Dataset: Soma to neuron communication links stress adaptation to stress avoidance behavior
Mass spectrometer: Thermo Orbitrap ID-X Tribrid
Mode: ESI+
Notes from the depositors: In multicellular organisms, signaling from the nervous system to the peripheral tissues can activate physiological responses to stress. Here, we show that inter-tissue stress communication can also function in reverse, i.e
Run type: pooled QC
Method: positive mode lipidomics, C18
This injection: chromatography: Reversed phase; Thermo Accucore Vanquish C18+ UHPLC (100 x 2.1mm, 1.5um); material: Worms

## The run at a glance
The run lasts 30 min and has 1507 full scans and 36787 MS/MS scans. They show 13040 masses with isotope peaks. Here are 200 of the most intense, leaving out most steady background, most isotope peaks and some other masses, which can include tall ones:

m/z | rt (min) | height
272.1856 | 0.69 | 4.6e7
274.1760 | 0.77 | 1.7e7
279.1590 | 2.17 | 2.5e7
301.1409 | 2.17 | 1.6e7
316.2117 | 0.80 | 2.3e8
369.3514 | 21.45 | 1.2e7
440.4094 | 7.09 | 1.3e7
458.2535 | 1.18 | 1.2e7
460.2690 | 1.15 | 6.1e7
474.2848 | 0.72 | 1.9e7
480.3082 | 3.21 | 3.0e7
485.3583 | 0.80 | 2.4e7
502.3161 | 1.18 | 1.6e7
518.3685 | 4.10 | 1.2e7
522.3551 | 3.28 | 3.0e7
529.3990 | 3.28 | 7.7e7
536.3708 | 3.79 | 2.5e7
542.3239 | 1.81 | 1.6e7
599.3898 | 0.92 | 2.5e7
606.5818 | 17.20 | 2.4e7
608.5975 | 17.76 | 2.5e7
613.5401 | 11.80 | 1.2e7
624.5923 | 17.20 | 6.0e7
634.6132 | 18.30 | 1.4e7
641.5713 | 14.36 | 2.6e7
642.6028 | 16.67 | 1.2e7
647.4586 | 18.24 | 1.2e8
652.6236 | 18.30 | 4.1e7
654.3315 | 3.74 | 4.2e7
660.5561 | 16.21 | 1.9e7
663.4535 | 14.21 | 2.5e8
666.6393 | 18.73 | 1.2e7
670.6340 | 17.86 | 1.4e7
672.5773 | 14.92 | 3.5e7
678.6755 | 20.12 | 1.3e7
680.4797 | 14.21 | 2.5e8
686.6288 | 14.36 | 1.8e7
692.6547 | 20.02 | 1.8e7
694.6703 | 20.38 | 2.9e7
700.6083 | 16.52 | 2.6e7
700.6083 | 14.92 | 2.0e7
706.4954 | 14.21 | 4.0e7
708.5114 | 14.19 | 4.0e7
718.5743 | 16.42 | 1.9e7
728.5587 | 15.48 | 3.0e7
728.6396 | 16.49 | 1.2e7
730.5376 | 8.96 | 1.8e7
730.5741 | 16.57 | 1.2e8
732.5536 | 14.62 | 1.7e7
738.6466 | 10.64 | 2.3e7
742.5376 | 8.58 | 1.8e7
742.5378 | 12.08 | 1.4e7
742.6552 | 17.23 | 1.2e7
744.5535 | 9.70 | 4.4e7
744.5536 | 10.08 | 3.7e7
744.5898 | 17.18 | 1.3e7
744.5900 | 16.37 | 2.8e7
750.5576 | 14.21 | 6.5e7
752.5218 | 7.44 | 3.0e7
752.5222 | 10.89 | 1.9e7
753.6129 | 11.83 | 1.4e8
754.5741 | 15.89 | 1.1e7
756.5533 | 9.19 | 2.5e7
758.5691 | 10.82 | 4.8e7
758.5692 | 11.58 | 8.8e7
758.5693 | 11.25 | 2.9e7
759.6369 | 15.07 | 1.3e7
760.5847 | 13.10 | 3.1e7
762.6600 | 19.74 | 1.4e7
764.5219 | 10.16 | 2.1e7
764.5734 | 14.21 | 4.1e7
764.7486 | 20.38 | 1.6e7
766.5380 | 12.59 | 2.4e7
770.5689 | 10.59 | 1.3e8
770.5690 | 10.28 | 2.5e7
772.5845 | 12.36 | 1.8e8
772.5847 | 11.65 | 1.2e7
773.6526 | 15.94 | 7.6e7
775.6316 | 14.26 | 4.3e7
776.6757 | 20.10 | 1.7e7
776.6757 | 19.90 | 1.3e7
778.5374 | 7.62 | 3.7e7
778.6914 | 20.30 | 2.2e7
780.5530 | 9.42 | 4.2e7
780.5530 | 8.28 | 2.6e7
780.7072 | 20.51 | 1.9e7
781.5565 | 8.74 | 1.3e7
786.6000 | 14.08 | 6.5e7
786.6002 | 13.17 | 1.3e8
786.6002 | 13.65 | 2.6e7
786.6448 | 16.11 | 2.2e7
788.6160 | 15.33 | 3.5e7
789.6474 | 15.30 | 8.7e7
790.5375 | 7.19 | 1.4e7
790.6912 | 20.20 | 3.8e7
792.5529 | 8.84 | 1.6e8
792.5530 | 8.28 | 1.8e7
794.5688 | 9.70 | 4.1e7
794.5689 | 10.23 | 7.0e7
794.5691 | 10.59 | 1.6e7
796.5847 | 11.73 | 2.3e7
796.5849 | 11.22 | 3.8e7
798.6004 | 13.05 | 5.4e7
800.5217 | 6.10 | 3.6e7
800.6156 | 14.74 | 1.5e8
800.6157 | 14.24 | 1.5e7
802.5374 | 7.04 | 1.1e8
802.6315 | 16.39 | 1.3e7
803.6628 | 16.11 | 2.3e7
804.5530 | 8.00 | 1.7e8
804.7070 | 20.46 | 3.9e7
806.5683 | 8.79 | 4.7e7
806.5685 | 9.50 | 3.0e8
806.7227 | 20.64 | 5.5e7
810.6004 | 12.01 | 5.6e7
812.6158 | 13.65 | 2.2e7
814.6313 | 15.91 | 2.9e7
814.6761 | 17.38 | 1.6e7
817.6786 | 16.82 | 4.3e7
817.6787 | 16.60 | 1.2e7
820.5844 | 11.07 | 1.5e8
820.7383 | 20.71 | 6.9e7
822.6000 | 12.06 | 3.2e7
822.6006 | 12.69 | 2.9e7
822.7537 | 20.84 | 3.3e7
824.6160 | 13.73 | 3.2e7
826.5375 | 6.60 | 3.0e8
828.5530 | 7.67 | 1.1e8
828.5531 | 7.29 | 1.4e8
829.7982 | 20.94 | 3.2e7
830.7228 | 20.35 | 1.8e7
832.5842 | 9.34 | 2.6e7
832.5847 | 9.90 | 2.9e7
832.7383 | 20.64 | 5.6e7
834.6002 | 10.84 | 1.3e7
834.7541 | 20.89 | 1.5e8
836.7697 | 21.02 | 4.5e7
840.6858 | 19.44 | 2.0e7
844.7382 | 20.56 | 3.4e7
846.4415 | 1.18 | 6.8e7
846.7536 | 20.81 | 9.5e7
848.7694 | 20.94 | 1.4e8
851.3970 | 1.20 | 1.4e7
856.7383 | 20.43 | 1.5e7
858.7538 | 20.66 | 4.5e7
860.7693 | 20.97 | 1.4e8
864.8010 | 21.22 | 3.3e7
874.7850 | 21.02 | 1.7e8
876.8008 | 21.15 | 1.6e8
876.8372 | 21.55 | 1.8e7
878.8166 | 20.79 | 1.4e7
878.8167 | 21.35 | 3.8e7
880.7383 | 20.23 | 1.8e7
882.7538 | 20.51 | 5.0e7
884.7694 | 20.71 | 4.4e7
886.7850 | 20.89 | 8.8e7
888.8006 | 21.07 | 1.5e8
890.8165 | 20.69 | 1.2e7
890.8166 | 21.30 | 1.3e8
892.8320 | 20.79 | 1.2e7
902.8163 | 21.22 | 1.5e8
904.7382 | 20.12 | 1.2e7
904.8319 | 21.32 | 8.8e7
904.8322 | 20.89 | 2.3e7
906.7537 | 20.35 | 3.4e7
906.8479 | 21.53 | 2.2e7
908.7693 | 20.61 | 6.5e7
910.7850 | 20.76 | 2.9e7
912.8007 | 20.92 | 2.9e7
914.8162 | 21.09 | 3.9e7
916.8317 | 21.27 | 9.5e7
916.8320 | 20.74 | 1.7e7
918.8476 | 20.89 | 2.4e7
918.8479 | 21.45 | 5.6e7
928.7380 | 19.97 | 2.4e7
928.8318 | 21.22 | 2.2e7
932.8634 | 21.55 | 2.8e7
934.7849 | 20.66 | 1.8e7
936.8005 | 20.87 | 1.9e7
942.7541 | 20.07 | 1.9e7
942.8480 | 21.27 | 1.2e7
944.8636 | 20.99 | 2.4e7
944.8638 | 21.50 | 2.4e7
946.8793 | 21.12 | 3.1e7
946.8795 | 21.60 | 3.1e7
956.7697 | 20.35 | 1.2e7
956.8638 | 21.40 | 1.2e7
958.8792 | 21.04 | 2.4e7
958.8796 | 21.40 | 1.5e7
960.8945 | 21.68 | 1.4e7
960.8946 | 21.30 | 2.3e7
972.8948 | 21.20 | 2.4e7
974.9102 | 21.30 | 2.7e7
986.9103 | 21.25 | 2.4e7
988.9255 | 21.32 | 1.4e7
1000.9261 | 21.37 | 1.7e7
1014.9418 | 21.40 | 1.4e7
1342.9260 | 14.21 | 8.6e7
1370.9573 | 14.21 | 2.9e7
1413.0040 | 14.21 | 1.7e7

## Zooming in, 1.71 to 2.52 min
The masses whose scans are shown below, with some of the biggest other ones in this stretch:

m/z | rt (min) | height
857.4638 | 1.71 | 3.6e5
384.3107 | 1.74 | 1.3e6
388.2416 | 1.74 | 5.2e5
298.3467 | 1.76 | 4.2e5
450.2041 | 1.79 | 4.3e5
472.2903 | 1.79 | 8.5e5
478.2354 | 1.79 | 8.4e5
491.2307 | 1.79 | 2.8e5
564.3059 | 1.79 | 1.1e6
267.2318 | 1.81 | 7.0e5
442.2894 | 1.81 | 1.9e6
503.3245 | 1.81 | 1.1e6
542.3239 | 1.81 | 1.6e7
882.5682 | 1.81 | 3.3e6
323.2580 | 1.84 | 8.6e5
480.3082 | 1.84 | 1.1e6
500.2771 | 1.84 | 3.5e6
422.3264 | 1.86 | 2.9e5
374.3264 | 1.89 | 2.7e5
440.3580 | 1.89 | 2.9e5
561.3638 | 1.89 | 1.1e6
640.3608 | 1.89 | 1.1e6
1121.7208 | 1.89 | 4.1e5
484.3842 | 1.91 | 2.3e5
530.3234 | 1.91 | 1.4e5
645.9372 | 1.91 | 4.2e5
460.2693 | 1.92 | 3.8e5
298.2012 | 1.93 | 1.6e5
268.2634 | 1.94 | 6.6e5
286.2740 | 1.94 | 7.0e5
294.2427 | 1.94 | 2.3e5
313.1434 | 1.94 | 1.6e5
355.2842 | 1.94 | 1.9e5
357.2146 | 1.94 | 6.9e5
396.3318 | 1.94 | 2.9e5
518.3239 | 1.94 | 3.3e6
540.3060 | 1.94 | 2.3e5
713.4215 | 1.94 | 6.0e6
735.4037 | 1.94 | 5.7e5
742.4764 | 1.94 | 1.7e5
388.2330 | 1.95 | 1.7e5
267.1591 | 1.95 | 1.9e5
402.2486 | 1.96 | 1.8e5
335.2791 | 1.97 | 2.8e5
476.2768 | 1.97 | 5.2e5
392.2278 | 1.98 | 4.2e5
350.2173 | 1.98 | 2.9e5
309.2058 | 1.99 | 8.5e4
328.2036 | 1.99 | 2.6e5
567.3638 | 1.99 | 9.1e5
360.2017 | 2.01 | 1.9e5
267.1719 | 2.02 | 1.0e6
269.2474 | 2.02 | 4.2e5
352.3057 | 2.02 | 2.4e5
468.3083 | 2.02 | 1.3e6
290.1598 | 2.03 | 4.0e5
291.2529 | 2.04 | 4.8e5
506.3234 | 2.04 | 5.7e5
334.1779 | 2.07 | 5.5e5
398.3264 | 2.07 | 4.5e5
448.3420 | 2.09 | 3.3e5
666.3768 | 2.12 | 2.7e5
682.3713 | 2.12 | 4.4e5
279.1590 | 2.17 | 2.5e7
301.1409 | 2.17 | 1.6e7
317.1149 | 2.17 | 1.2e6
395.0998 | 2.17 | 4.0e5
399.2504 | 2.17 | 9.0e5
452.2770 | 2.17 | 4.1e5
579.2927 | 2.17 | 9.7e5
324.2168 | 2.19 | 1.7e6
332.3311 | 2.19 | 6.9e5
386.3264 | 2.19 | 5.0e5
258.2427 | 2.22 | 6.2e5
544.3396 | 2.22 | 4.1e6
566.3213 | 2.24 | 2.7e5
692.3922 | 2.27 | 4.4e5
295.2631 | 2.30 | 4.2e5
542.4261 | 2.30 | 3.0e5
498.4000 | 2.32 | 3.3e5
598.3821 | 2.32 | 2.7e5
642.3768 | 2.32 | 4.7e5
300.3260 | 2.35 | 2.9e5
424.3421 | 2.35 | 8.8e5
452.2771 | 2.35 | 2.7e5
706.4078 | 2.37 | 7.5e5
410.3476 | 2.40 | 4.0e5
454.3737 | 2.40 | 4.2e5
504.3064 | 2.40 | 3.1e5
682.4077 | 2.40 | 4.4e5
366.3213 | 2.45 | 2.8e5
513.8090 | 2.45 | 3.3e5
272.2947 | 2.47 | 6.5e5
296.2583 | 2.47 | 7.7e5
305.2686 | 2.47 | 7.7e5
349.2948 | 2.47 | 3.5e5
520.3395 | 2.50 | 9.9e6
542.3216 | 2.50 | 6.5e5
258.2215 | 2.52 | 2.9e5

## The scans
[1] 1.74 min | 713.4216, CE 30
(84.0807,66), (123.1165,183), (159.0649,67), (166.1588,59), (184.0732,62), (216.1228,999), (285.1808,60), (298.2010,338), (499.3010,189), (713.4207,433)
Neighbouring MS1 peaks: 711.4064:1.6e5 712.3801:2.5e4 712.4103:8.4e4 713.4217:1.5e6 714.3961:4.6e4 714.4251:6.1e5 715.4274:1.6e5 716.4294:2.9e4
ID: Fragments with one fitting formula: 166.1588 C11H20N+, 159.0649 C7H11O4+, 123.1165 C9H15+, 84.0807 C5H10N+.

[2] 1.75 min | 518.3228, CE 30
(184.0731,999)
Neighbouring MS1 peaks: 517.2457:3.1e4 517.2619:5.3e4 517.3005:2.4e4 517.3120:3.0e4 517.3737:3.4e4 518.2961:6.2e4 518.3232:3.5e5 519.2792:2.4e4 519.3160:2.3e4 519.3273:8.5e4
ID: Ion formula probably C26H49NO7P+. Confidence 0.59.
Fragment ions:
  184.0731 = C5H15NO4P+

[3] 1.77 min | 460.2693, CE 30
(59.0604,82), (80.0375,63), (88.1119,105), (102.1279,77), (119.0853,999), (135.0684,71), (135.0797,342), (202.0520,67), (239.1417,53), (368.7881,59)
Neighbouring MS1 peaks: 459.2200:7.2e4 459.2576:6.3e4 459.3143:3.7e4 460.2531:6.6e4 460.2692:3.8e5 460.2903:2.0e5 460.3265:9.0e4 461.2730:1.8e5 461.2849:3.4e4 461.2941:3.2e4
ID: Ion formula probably C26H38NO6+. A better scan would help confirm this. Confidence 0.76. The spectrum may be mixed.
Fragment ions:
  88.1119 = C5H14N+
  102.1279 = C6H16N+
  119.0853 = C9H11+
  135.0797 = C9H11O+
  239.1417 = C17H19O+

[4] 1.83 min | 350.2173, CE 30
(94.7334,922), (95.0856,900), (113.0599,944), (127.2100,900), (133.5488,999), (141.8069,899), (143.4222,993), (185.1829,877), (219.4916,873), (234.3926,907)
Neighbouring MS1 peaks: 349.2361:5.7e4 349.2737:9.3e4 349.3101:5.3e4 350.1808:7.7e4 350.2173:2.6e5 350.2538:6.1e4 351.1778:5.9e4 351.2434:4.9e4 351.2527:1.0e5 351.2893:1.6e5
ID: Ion formula C16H32NO7+; adduct and structure open. A better scan would help confirm this. Some main peaks are unassigned, so the spectrum may be mixed.

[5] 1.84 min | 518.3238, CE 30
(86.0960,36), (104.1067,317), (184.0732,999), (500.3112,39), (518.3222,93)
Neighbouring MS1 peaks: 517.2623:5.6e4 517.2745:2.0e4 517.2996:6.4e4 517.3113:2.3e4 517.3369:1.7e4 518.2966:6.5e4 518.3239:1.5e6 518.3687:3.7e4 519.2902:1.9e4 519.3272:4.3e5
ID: LPC 18:3, C26H48NO7P, [M+H]+; lysophosphatidylcholine by its class-specific fragments.
Fragment ions:
  104.1067 = C5H14NO+
  184.0732 = C5H15NO4P+
  518.3222 = C26H49NO7P+ precursor

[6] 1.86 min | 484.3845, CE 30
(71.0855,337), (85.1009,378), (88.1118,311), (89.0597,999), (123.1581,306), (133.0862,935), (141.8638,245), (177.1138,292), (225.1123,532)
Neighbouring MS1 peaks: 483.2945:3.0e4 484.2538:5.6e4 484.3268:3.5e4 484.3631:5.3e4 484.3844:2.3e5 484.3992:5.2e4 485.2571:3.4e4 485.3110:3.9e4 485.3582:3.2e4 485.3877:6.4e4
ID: Ion formula C24H54NO8+; adduct and structure open. Confidence 0.99.
Fragment ions:
  71.0855 = C5H11+
  85.1009 = C6H13+
  89.0597 = C4H9O2+
  133.0862 = C6H13O3+
  177.1138 = C11H15NO+•
  225.1123 = C12H17O4+

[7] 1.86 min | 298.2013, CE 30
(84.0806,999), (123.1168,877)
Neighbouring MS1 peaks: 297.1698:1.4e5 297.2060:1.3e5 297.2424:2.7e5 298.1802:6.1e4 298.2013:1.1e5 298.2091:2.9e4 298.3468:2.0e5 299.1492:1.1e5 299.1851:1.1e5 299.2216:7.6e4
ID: Ion formula C16H28NO4+; adduct and structure open. Confidence 0.97.
Fragment ions:
  84.0806 = C5H10N+
  123.1168 = C9H15+ (loss of C7H13NO4)

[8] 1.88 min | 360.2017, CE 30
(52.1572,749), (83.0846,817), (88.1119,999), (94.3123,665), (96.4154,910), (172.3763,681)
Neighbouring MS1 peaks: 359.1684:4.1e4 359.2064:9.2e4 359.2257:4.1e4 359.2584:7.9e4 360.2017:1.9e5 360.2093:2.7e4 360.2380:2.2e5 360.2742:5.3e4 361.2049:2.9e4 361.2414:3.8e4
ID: Ion formula probably C17H30NO7+. This ion alone may not settle the call. Some main peaks are unassigned, so the spectrum may be mixed. The spectrum may be mixed.

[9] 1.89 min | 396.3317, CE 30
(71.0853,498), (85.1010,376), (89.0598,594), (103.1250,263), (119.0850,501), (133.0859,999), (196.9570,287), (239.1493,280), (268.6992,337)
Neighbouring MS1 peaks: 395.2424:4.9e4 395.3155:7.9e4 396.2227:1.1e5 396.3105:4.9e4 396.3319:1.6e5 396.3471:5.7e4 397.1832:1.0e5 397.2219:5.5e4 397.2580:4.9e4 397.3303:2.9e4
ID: Ion C20H46NO6+, likely [M+NH4]+ of C20H42O6; structure open. Confidence 0.91.
Chance of each structure for C20H42O6 [M+NH4]+:
  2-[2-[2-[2-(2-decoxyethoxy)ethoxy]ethoxy]ethoxy]ethanol, CCCCCCCCCCOCCOCCOCCOCCOCCO: 0.14
  CCCCCCCCC(C)OCCOCCOCCOCCOCCO: 0.13
  CCCCCCC(C)CCOCCOCCOCCOCCOCCO: 0.04
  CCCCCCCC(CC)OCCOCCOCCOCCOCCO: 0.03
  other: 0.66
Fragment ions:
  71.0853 = C5H11+
  85.1010 = C6H13+
  89.0598 = C4H9O2+
  119.0850 = C9H11+
  133.0859 = C6H13O3+
  239.1493 = C10H23O6+ (loss of C10H23N)

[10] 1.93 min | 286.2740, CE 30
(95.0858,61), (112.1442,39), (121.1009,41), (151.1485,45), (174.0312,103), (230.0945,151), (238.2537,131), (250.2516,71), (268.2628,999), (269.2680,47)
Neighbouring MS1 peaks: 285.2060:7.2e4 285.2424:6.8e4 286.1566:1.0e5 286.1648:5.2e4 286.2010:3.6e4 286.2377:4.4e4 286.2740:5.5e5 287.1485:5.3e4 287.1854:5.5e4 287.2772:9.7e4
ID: Ion C17H36NO2+, likely [M+H]+ of C17H35NO2; structure open. Confidence 0.95. Class: Organooxygen compounds.
Fragment ions:
  95.0858 = C7H11+
  121.1009 = C9H13+
  151.1485 = C11H19+
  250.2516 = C17H32N+ (loss of 2 H2O)
  268.2628 = C17H34NO+ (loss of H2O)

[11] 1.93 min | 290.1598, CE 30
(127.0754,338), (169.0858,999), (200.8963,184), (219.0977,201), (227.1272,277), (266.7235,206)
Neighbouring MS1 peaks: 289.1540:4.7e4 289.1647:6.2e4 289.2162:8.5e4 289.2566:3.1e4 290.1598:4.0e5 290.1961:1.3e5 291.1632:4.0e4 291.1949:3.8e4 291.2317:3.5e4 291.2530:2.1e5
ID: Ion C13H24NO6+, likely [M+NH4]+ of C13H20O6; structure open. Confidence 0.92.
Fragment ions:
  127.0754 = C7H11O2+ (loss of C6H13NO4)
  169.0858 = C9H13O3+ (loss of C4H11NO3)
  227.1272 = C12H19O4+ (loss of CH5NO2)

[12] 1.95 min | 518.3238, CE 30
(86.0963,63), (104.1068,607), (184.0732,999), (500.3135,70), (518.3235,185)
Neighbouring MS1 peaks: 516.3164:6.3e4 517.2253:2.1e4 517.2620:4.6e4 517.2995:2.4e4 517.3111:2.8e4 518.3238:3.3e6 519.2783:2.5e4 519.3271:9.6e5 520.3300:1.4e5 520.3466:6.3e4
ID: LPC 18:3, C26H48NO7P, [M+H]+; lysophosphatidylcholine by its class-specific fragments.
Fragment ions:
  86.0963 = C5H12N+
  104.1068 = C5H14NO+
  184.0732 = C5H15NO4P+
  500.3135 = C26H47NO6P+ (loss of H2O)
  518.3235 = C26H49NO7P+ precursor

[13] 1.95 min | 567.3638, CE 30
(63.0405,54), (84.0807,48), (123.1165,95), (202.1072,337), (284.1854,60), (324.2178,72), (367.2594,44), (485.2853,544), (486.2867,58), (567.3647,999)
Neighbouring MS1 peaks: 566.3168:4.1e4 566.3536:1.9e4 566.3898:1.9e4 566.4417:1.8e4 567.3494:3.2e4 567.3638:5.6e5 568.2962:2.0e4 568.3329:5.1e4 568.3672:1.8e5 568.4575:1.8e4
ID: Ion C30H51N2O8+, likely [M+H]+ of C30H50N2O8; structure open. Confidence 0.73.
Fragment ions:
  84.0807 = C5H10N+
  123.1165 = C9H15+
  202.1072 = C9H16NO4+
  284.1854 = C15H26NO4+
  367.2594 = C20H35N2O4+
  485.2853 = C24H41N2O8+ (loss of C6H10)
  567.3647 = C30H51N2O8+ precursor

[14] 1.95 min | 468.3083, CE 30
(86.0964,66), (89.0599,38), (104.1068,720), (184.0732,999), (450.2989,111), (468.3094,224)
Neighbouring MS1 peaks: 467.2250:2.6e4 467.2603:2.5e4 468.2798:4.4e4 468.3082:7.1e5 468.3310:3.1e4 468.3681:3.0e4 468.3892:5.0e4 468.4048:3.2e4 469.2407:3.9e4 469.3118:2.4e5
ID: LPC 14:0, C22H46NO7P, [M+H]+; lysophosphatidylcholine by its class-specific fragments.
Fragment ions:
  86.0964 = C5H12N+
  104.1068 = C5H14NO+
  184.0732 = C5H15NO4P+
  468.3094 = C22H47NO7P+ precursor

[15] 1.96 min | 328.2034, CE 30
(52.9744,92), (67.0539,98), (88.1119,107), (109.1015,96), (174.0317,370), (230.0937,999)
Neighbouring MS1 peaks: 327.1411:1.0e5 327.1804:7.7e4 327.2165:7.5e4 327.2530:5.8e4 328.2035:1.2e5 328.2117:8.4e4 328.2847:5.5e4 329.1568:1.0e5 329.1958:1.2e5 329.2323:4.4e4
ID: Fragments with one fitting formula: 88.1119 C5H14N+, 67.0539 C5H7+. The spectrum may be mixed.

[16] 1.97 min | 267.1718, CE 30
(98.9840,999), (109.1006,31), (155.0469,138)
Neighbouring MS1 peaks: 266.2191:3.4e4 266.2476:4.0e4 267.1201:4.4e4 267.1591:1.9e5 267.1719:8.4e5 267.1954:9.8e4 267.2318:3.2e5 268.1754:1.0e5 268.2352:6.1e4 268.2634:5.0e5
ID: [M+H]+ of C12H27O4P: Tributyl phosphate, CCCCOP(=O)(OCCCC)OCCCC. Confidence 0.90.
Chance of each structure for C12H27O4P [M+H]+:
  Tributyl phosphate, CCCCOP(=O)(OCCCC)OCCCC: 0.90
  other: 0.10
Fragment ions:
  98.9840 = H4O4P+ (loss of C12H24)
  155.0469 = C4H12O4P+ (loss of C8H16)

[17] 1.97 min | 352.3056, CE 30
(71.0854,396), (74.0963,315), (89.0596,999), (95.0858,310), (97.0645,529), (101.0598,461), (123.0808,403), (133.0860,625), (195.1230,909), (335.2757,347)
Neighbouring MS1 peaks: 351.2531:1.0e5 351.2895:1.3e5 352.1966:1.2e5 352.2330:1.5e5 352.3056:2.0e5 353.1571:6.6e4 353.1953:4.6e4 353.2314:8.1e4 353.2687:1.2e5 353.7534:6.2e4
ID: Ion formula C18H42NO5+; adduct and structure open. Confidence 0.99.
Fragment ions:
  71.0854 = C5H11+
  95.0858 = C7H11+
  97.0645 = C6H9O+
  101.0598 = C5H9O2+
  123.0808 = C8H11O+
  195.1230 = C8H19O5+ (loss of C10H23N)

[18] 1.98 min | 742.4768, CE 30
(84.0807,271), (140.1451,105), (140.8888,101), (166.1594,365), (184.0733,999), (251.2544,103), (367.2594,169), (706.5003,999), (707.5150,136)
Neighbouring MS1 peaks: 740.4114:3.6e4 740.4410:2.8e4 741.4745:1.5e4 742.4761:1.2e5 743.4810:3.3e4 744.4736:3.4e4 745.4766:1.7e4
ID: Mass differences fit HCl to 706.5003. Fragments with one fitting formula: 84.0807 C5H10N+. Commonly read as 84.0807 (lysine or pipecolate immonium), though other structures fit.

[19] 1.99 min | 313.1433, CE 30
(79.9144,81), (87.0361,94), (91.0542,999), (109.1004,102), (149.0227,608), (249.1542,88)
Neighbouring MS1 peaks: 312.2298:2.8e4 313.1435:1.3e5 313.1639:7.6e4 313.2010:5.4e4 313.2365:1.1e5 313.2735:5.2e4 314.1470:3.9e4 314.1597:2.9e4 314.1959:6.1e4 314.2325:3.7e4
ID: Benzyl butyl phthalate, CCCCOC(=O)c1ccccc1C(=O)OCc1ccccc1 or a close isomer (C19H20O4, [M+H]+). Confidence 0.92.
Fragment ions:
  91.0542 = C7H7+
  109.1004 = C8H13+
  149.0227 = C8H5O3+ (loss of C11H16O)

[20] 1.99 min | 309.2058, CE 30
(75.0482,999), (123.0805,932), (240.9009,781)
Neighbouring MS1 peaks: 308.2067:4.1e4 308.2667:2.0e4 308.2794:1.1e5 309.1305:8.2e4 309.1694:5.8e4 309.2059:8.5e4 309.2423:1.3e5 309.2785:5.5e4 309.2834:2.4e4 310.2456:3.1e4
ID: Ion formula C18H29O4+; adduct and structure open. A better scan would help confirm this. The spectrum may be mixed.

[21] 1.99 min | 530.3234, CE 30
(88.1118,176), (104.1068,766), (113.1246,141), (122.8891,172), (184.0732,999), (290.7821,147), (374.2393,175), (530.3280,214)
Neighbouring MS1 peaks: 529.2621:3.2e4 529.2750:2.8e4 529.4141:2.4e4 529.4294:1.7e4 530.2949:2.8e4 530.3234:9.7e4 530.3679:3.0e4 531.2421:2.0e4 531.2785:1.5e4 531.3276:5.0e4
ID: [M+H]+ of LPC 19:4, C27H48NO7P (rule-based lipid annotation).
Fragment ions:
  88.1118 = C5H14N+
  104.1068 = C5H14NO+
  184.0732 = C5H15NO4P+
  530.3280 = C27H49NO7P+ precursor

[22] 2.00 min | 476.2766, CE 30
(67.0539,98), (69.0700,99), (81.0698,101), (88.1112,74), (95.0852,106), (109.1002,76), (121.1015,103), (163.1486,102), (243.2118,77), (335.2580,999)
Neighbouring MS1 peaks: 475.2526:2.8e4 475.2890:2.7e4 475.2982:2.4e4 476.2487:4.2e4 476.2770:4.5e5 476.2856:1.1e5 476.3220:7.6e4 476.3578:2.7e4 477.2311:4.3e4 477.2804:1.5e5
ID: Level 3: LPE 18:3 | C23H42NO7P | [M+H]+.
Fragment ions:
  67.0539 = C5H7+
  69.0700 = C5H9+
  81.0698 = C6H9+
  88.1112 = C5H14N+
  95.0852 = C7H11+
  109.1002 = C8H13+
  121.1015 = C9H13+
  163.1486 = C12H19+
  335.2580 = C21H35O3+ (loss of C2H8NO4P)

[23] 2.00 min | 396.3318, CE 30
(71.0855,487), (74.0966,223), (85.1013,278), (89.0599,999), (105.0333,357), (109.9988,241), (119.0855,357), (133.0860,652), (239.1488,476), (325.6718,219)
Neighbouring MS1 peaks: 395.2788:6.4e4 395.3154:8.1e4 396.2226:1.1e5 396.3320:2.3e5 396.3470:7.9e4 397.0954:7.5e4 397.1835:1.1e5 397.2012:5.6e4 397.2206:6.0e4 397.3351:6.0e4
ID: Ion formula C20H46NO6+; adduct and structure open. Confidence 1.00.
Fragment ions:
  71.0855 = C5H11+
  85.1013 = C6H13+
  89.0599 = C4H9O2+
  105.0333 = C7H5O+
  119.0855 = C9H11+
  133.0860 = C6H13O3+
  239.1488 = C10H23O6+ (loss of C10H23N)

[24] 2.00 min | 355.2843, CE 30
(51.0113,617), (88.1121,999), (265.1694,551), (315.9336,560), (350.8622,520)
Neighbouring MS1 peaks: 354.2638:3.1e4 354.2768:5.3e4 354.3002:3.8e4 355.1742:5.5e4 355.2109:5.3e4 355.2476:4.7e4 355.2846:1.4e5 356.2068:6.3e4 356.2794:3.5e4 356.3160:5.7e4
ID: Ion formula probably C21H39O4+. A better scan would help confirm this. Some main peaks are unassigned, so the spectrum may be mixed. The spectrum may be mixed.

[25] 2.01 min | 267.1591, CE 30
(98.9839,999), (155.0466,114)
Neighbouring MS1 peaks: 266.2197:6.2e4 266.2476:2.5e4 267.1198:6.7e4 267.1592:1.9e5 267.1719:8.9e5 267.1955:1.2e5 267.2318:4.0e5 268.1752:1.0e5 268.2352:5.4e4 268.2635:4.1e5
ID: Ion formula C15H23O4+; adduct and structure open. A better scan would help confirm this. Some main peaks are unassigned, so the spectrum may be mixed. The spectrum may be mixed.

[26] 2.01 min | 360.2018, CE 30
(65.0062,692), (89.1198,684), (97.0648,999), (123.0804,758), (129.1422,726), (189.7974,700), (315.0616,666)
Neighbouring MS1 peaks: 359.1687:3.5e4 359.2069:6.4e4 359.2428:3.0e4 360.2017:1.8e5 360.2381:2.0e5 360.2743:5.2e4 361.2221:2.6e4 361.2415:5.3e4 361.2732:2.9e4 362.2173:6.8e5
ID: Ion formula C17H30NO7+; adduct and structure open. This ion alone may not settle the call. Some main peaks are unassigned, so the spectrum may be mixed. The spectrum may be mixed.

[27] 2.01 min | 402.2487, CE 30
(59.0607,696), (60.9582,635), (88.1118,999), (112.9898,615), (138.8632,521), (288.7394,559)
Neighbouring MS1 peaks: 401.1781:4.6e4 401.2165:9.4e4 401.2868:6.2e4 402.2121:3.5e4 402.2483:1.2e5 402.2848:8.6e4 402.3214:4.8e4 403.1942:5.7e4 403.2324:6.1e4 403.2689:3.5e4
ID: Ion formula probably C20H36NO7+. This ion alone may not settle the call. Some main peaks are unassigned, so the spectrum may be mixed. The spectrum may be mixed.

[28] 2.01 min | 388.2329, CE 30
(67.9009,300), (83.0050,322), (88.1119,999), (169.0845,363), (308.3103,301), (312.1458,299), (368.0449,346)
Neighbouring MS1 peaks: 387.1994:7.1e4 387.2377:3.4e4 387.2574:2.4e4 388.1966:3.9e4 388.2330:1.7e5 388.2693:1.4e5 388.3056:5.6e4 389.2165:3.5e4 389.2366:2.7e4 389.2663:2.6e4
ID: Ion formula probably C19H34NO7+. This ion alone may not settle the call. Some main peaks are unassigned, so the spectrum may be mixed. The spectrum may be mixed.

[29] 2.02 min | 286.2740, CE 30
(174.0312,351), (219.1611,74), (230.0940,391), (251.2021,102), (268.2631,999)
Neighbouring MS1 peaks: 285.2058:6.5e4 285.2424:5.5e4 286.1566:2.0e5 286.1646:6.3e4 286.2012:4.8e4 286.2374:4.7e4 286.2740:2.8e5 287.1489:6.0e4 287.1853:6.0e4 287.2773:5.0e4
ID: Ion C17H36NO2+, likely [M+H]+ of C17H35NO2; structure open. Confidence 0.75. The spectrum may be mixed.
Fragment ions:
  268.2631 = C17H34NO+ (loss of H2O)

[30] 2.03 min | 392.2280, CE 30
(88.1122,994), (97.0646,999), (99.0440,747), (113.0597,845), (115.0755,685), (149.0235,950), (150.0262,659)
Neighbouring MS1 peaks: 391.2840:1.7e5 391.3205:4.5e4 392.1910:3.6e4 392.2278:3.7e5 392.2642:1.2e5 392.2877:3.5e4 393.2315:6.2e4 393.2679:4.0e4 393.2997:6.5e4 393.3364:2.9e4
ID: Ion formula probably C18H34NO8+. Confidence 0.69.
Fragment ions:
  97.0646 = C6H9O+
  99.0440 = C5H7O2+
  113.0597 = C6H9O2+
  115.0755 = C6H11O2+
  149.0235 = C8H5O3+

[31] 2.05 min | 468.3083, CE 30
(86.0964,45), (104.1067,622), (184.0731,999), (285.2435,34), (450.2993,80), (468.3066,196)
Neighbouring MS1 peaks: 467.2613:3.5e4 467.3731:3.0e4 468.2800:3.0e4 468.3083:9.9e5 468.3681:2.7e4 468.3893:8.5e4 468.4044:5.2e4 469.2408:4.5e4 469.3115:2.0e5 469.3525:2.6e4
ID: Lipid: LPC 14:0 (C22H46NO7P, [M+H]+). The spectrum gives chain length, not branching or attachment site.
Fragment ions:
  86.0964 = C5H12N+
  104.1067 = C5H14NO+
  184.0731 = C5H15NO4P+
  468.3066 = C22H47NO7P+ precursor

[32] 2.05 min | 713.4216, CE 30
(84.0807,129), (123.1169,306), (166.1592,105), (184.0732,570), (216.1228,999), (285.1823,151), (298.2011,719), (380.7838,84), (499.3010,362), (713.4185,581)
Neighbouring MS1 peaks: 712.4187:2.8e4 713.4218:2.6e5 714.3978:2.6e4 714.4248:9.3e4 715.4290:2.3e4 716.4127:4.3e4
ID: Tentative formulas, best first: C36H61N2O12+ 0.52. Assuming C36H61N2O12+: assigned ions: 499.3010 C25H43N2O8+, 298.2011 C16H28NO4+, 216.1228 C10H18NO4+, 166.1592 C11H20N+, 123.1169 C9H15+, 84.0807 C5H10N+.

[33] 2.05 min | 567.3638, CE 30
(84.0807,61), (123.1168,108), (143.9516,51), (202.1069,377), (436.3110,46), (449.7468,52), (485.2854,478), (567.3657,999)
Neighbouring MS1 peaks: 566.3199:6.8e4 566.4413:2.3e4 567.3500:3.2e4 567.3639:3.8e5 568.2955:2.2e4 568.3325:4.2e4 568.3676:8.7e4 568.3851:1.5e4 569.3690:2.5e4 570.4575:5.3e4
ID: Ion C30H51N2O8+, likely [M+H]+ of C30H50N2O8; structure open. Confidence 0.72.
Fragment ions:
  84.0807 = C5H10N+
  123.1168 = C9H15+
  202.1069 = C9H16NO4+
  485.2854 = C24H41N2O8+ (loss of C6H10)
  567.3657 = C30H51N2O8+ precursor

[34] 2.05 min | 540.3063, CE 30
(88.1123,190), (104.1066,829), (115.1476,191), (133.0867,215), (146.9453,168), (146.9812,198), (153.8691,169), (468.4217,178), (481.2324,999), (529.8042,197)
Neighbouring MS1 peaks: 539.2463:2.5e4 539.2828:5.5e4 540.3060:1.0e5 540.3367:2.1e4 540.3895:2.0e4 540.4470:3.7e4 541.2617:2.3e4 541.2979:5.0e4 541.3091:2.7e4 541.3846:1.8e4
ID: This mass peaks at the same time as that of scan 5, and the two masses fit one molecule, C26H48NO7P, as [M+H]+ there and [M+Na]+ here. The ion is then C26H48NNaO7P+.
Fragment ions:
  88.1123 = C5H14N+
  104.1066 = C5H14NO+
  115.1476 = C8H19+
  146.9453 = CHNaO5P+
  146.9812 = C2H5NaO4P+
  481.2324 = C23H39NaO7P+ (loss of C3H9N)

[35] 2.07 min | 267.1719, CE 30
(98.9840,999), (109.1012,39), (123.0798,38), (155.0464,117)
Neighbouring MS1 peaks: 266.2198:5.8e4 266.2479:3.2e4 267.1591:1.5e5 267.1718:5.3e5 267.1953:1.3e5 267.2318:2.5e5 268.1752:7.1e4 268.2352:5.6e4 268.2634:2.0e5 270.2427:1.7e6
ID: [M+H]+ of C12H27O4P, probably Tributyl phosphate, CCCCOP(=O)(OCCCC)OCCCC. Confidence 0.89. Class: Organic phosphoric acids and derivatives. The spectrum may be mixed.
Chance of each structure for C12H27O4P [M+H]+:
  Tributyl phosphate, CCCCOP(=O)(OCCCC)OCCCC: 0.89
  other: 0.11
Fragment ions:
  98.9840 = H4O4P+ (loss of C12H24)
  155.0464 = C4H12O4P+ (loss of C8H16)

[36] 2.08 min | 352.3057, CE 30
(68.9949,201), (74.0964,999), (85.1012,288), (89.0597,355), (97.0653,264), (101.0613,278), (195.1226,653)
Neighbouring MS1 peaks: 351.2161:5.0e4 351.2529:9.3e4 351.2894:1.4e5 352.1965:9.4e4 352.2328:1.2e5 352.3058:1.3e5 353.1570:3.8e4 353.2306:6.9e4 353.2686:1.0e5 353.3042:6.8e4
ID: Ion formula C18H42NO5+; adduct and structure open. A better scan would help confirm this. Confidence 0.97. The spectrum may be mixed.
Fragment ions:
  85.1012 = C6H13+
  97.0653 = C6H9O+
  195.1226 = C8H19O5+ (loss of C10H23N)

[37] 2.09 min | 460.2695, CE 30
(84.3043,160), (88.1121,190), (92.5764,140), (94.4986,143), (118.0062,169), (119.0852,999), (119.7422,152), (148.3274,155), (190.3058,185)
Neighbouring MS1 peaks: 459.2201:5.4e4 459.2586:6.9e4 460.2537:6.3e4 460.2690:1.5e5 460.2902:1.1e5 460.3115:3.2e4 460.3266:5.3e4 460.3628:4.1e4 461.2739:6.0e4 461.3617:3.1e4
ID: Ion formula probably C26H38NO6+. A better scan would help confirm this. Confidence 0.80. The spectrum may be mixed.
Fragment ions:
  119.0852 = C9H11+

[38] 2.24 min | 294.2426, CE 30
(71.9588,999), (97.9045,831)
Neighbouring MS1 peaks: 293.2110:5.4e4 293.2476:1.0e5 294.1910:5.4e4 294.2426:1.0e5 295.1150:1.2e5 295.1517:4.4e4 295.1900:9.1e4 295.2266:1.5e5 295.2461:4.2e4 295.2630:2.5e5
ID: Ion formula probably C18H32NO2+. A better scan would help confirm this. Some main peaks are unassigned, so the spectrum may be mixed.

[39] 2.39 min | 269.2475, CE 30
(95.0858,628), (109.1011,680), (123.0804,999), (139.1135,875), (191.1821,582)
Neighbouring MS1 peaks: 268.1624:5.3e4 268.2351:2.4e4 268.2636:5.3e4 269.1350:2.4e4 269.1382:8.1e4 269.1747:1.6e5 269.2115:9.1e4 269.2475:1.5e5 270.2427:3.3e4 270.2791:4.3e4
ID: Ion formula probably C17H33O2+. Confidence 0.85. The spectrum may be mixed.
Fragment ions:
  95.0858 = C7H11+ (loss of C10H22O2)
  109.1011 = C8H13+ (loss of C9H20O2)
  123.0804 = C8H11O+

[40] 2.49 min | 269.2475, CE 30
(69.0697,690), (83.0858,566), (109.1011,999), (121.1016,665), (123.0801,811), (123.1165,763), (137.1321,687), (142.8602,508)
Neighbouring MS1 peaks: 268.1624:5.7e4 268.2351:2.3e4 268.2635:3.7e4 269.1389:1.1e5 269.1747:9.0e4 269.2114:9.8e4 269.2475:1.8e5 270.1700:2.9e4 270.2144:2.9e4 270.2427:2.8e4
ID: Ion formula C17H33O2+; adduct and structure open. Confidence 0.97.
Chance of each structure for C17H32O2 [M+H]+:
  CCC1(O)CCC2C(C)(C)CCCC2(C)C1CCO: 0.15
  pentadec-14-enyl acetate, C=CCCCCCCCCCCCCCOC(C)=O: 0.04
  other: 0.81
Fragment ions:
  69.0697 = C5H9+
  83.0858 = C6H11+ (loss of C11H22O2)
  109.1011 = C8H13+ (loss of C9H20O2)
  121.1016 = C9H13+
  123.0801 = C8H11O+
  123.1165 = C9H15+ (loss of C8H18O2)
  137.1321 = C10H17+ (loss of C7H16O2)

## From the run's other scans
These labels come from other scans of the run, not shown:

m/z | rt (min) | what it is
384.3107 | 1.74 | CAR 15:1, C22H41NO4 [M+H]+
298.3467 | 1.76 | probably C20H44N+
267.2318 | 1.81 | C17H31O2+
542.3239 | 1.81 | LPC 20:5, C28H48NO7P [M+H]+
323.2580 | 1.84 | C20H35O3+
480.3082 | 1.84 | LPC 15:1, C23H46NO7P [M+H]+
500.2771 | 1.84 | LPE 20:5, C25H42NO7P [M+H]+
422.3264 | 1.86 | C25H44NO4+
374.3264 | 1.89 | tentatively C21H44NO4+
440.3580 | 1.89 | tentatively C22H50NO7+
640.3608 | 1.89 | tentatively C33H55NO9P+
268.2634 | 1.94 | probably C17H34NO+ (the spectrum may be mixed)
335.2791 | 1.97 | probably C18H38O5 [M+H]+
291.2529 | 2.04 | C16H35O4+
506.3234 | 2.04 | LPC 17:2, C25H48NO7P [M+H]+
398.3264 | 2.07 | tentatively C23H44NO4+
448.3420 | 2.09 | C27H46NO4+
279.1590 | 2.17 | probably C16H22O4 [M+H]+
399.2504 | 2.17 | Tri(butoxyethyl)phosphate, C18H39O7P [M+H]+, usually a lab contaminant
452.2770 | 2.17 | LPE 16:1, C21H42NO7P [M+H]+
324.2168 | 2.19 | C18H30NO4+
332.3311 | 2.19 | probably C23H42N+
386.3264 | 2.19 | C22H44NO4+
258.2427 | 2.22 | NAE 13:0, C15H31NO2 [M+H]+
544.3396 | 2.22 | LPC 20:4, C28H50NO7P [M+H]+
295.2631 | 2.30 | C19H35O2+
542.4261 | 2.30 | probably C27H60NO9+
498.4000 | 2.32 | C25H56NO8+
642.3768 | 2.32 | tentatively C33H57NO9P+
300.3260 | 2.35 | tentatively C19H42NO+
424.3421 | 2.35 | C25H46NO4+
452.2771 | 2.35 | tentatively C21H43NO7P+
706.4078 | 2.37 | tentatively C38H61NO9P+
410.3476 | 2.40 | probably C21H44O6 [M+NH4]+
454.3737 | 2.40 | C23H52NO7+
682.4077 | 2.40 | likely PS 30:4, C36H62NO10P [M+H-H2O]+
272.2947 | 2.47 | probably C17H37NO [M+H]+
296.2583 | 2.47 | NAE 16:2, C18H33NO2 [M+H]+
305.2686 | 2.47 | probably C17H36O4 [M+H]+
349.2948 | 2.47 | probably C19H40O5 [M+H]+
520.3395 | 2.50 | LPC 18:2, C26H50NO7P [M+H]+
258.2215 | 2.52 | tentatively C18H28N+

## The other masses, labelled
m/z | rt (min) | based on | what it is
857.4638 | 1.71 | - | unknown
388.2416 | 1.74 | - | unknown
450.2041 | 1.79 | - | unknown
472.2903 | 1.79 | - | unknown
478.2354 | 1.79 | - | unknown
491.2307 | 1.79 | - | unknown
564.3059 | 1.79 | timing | probably [M+Na]+ of the molecule that gives 542.3239 (LPC 20:5)
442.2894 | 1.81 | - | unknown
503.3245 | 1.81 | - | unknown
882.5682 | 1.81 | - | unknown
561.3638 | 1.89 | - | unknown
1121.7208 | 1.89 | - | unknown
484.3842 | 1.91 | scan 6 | C24H54NO8+
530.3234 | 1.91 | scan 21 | LPC 19:4, C27H48NO7P [M+H]+
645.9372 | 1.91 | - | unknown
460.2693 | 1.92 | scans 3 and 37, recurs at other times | tentatively C26H38NO6+ (the spectrum may be mixed) (perhaps background, or a peak's tail)
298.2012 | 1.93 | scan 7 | C16H28NO4+
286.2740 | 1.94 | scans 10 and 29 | probably C17H35NO2 [M+H]+
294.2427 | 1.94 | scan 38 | tentatively C18H32NO2+ (the spectrum may be mixed)
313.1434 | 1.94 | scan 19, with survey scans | probably an isotope peak of 311.1462, and not the ion that its scan alone suggests
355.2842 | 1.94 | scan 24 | tentatively C21H39O4+ (the spectrum may be mixed)
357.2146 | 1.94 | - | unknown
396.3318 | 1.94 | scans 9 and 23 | probably C20H42O6 [M+NH4]+
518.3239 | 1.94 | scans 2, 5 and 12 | LPC 18:3, C26H48NO7P [M+H]+
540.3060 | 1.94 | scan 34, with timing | probably [M+Na]+ of the molecule that gives 518.3239 (LPC 18:3)
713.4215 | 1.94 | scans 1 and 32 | unknown
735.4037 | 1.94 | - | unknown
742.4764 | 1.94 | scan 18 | unknown
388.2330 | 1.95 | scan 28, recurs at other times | tentatively C19H34NO7+ (the spectrum may be mixed) (perhaps background, or a peak's tail)
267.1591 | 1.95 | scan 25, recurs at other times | probably C15H23O4+ (the spectrum may be mixed) (perhaps background, or a peak's tail)
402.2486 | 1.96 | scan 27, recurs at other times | tentatively C20H36NO7+ (the spectrum may be mixed) (perhaps background, or a peak's tail)
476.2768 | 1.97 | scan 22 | LPE 18:3, C23H42NO7P [M+H]+
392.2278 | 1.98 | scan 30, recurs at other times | tentatively C18H34NO8+ (perhaps background, or a peak's tail)
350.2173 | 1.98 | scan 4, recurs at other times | probably C16H32NO7+ (the spectrum may be mixed) (perhaps background, or a peak's tail)
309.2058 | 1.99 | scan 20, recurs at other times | probably C18H29O4+ (the spectrum may be mixed) (perhaps background, or a peak's tail)
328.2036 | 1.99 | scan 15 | unknown
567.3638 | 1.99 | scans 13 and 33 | probably C30H50N2O8 [M+H]+
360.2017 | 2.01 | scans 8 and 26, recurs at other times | tentatively C17H30NO7+ (the spectrum may be mixed) (perhaps background, or a peak's tail)
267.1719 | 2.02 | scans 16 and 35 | Tributyl phosphate, C12H27O4P [M+H]+, usually a lab contaminant
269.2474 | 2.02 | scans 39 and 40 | tentatively C17H33O2+ (the spectrum may be mixed)
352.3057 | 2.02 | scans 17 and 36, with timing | probably [M+NH4]+ of the molecule that gives 335.2791 (C18H38O5)
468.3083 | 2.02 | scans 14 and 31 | LPC 14:0, C22H46NO7P [M+H]+
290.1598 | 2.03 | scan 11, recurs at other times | probably C13H20O6 [M+NH4]+ (perhaps background, or a peak's tail)
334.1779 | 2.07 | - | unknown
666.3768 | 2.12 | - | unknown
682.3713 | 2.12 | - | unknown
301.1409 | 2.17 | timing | probably [M+Na]+ of the molecule that gives 279.1590 (C16H22O4)
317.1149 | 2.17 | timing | probably [M+K]+ of the molecule that gives 279.1590 (C16H22O4)
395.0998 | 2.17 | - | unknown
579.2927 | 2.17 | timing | probably [2M+Na]+ of the molecule that gives 279.1590 (C16H22O4)
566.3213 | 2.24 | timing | probably [M+Na]+ of the molecule that gives 544.3396 (LPC 20:4)
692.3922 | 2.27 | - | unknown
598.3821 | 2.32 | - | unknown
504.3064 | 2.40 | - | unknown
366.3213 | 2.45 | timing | probably [M+NH4]+ of the molecule that gives 349.2948 (C19H40O5)
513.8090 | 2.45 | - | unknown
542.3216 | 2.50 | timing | probably [M+Na]+ of the molecule that gives 520.3395 (LPC 18:2)

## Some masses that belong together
- At 1.81 min, 2 masses probably come from one molecule, LPC 20:5 (C28H48NO7P): 542.3239 [M+H]+ and 564.3059 [M+Na]+.
- At 1.94 min, 2 masses probably come from one molecule, LPC 18:3 (C26H48NO7P): 518.3239 [M+H]+ and 540.3060 [M+Na]+.
- At 1.97 min, 2 masses probably come from one molecule, C18H38O5: 335.2791 [M+H]+ and 352.3057 [M+NH4]+.
- At 2.17 min, 4 masses probably come from one molecule, C16H22O4: 279.1590 [M+H]+, 301.1409 [M+Na]+, 317.1149 [M+K]+ and 579.2927 [2M+Na]+.
- At 2.22 min, 2 masses probably come from one molecule, LPC 20:4 (C28H50NO7P): 544.3396 [M+H]+ and 566.3213 [M+Na]+.
- At 2.47 min, 2 masses probably come from one molecule, C19H40O5: 349.2948 [M+H]+ and 366.3213 [M+NH4]+.
- At 2.50 min, 2 masses probably come from one molecule, LPC 18:2 (C26H50NO7P): 520.3395 [M+H]+ and 542.3216 [M+Na]+.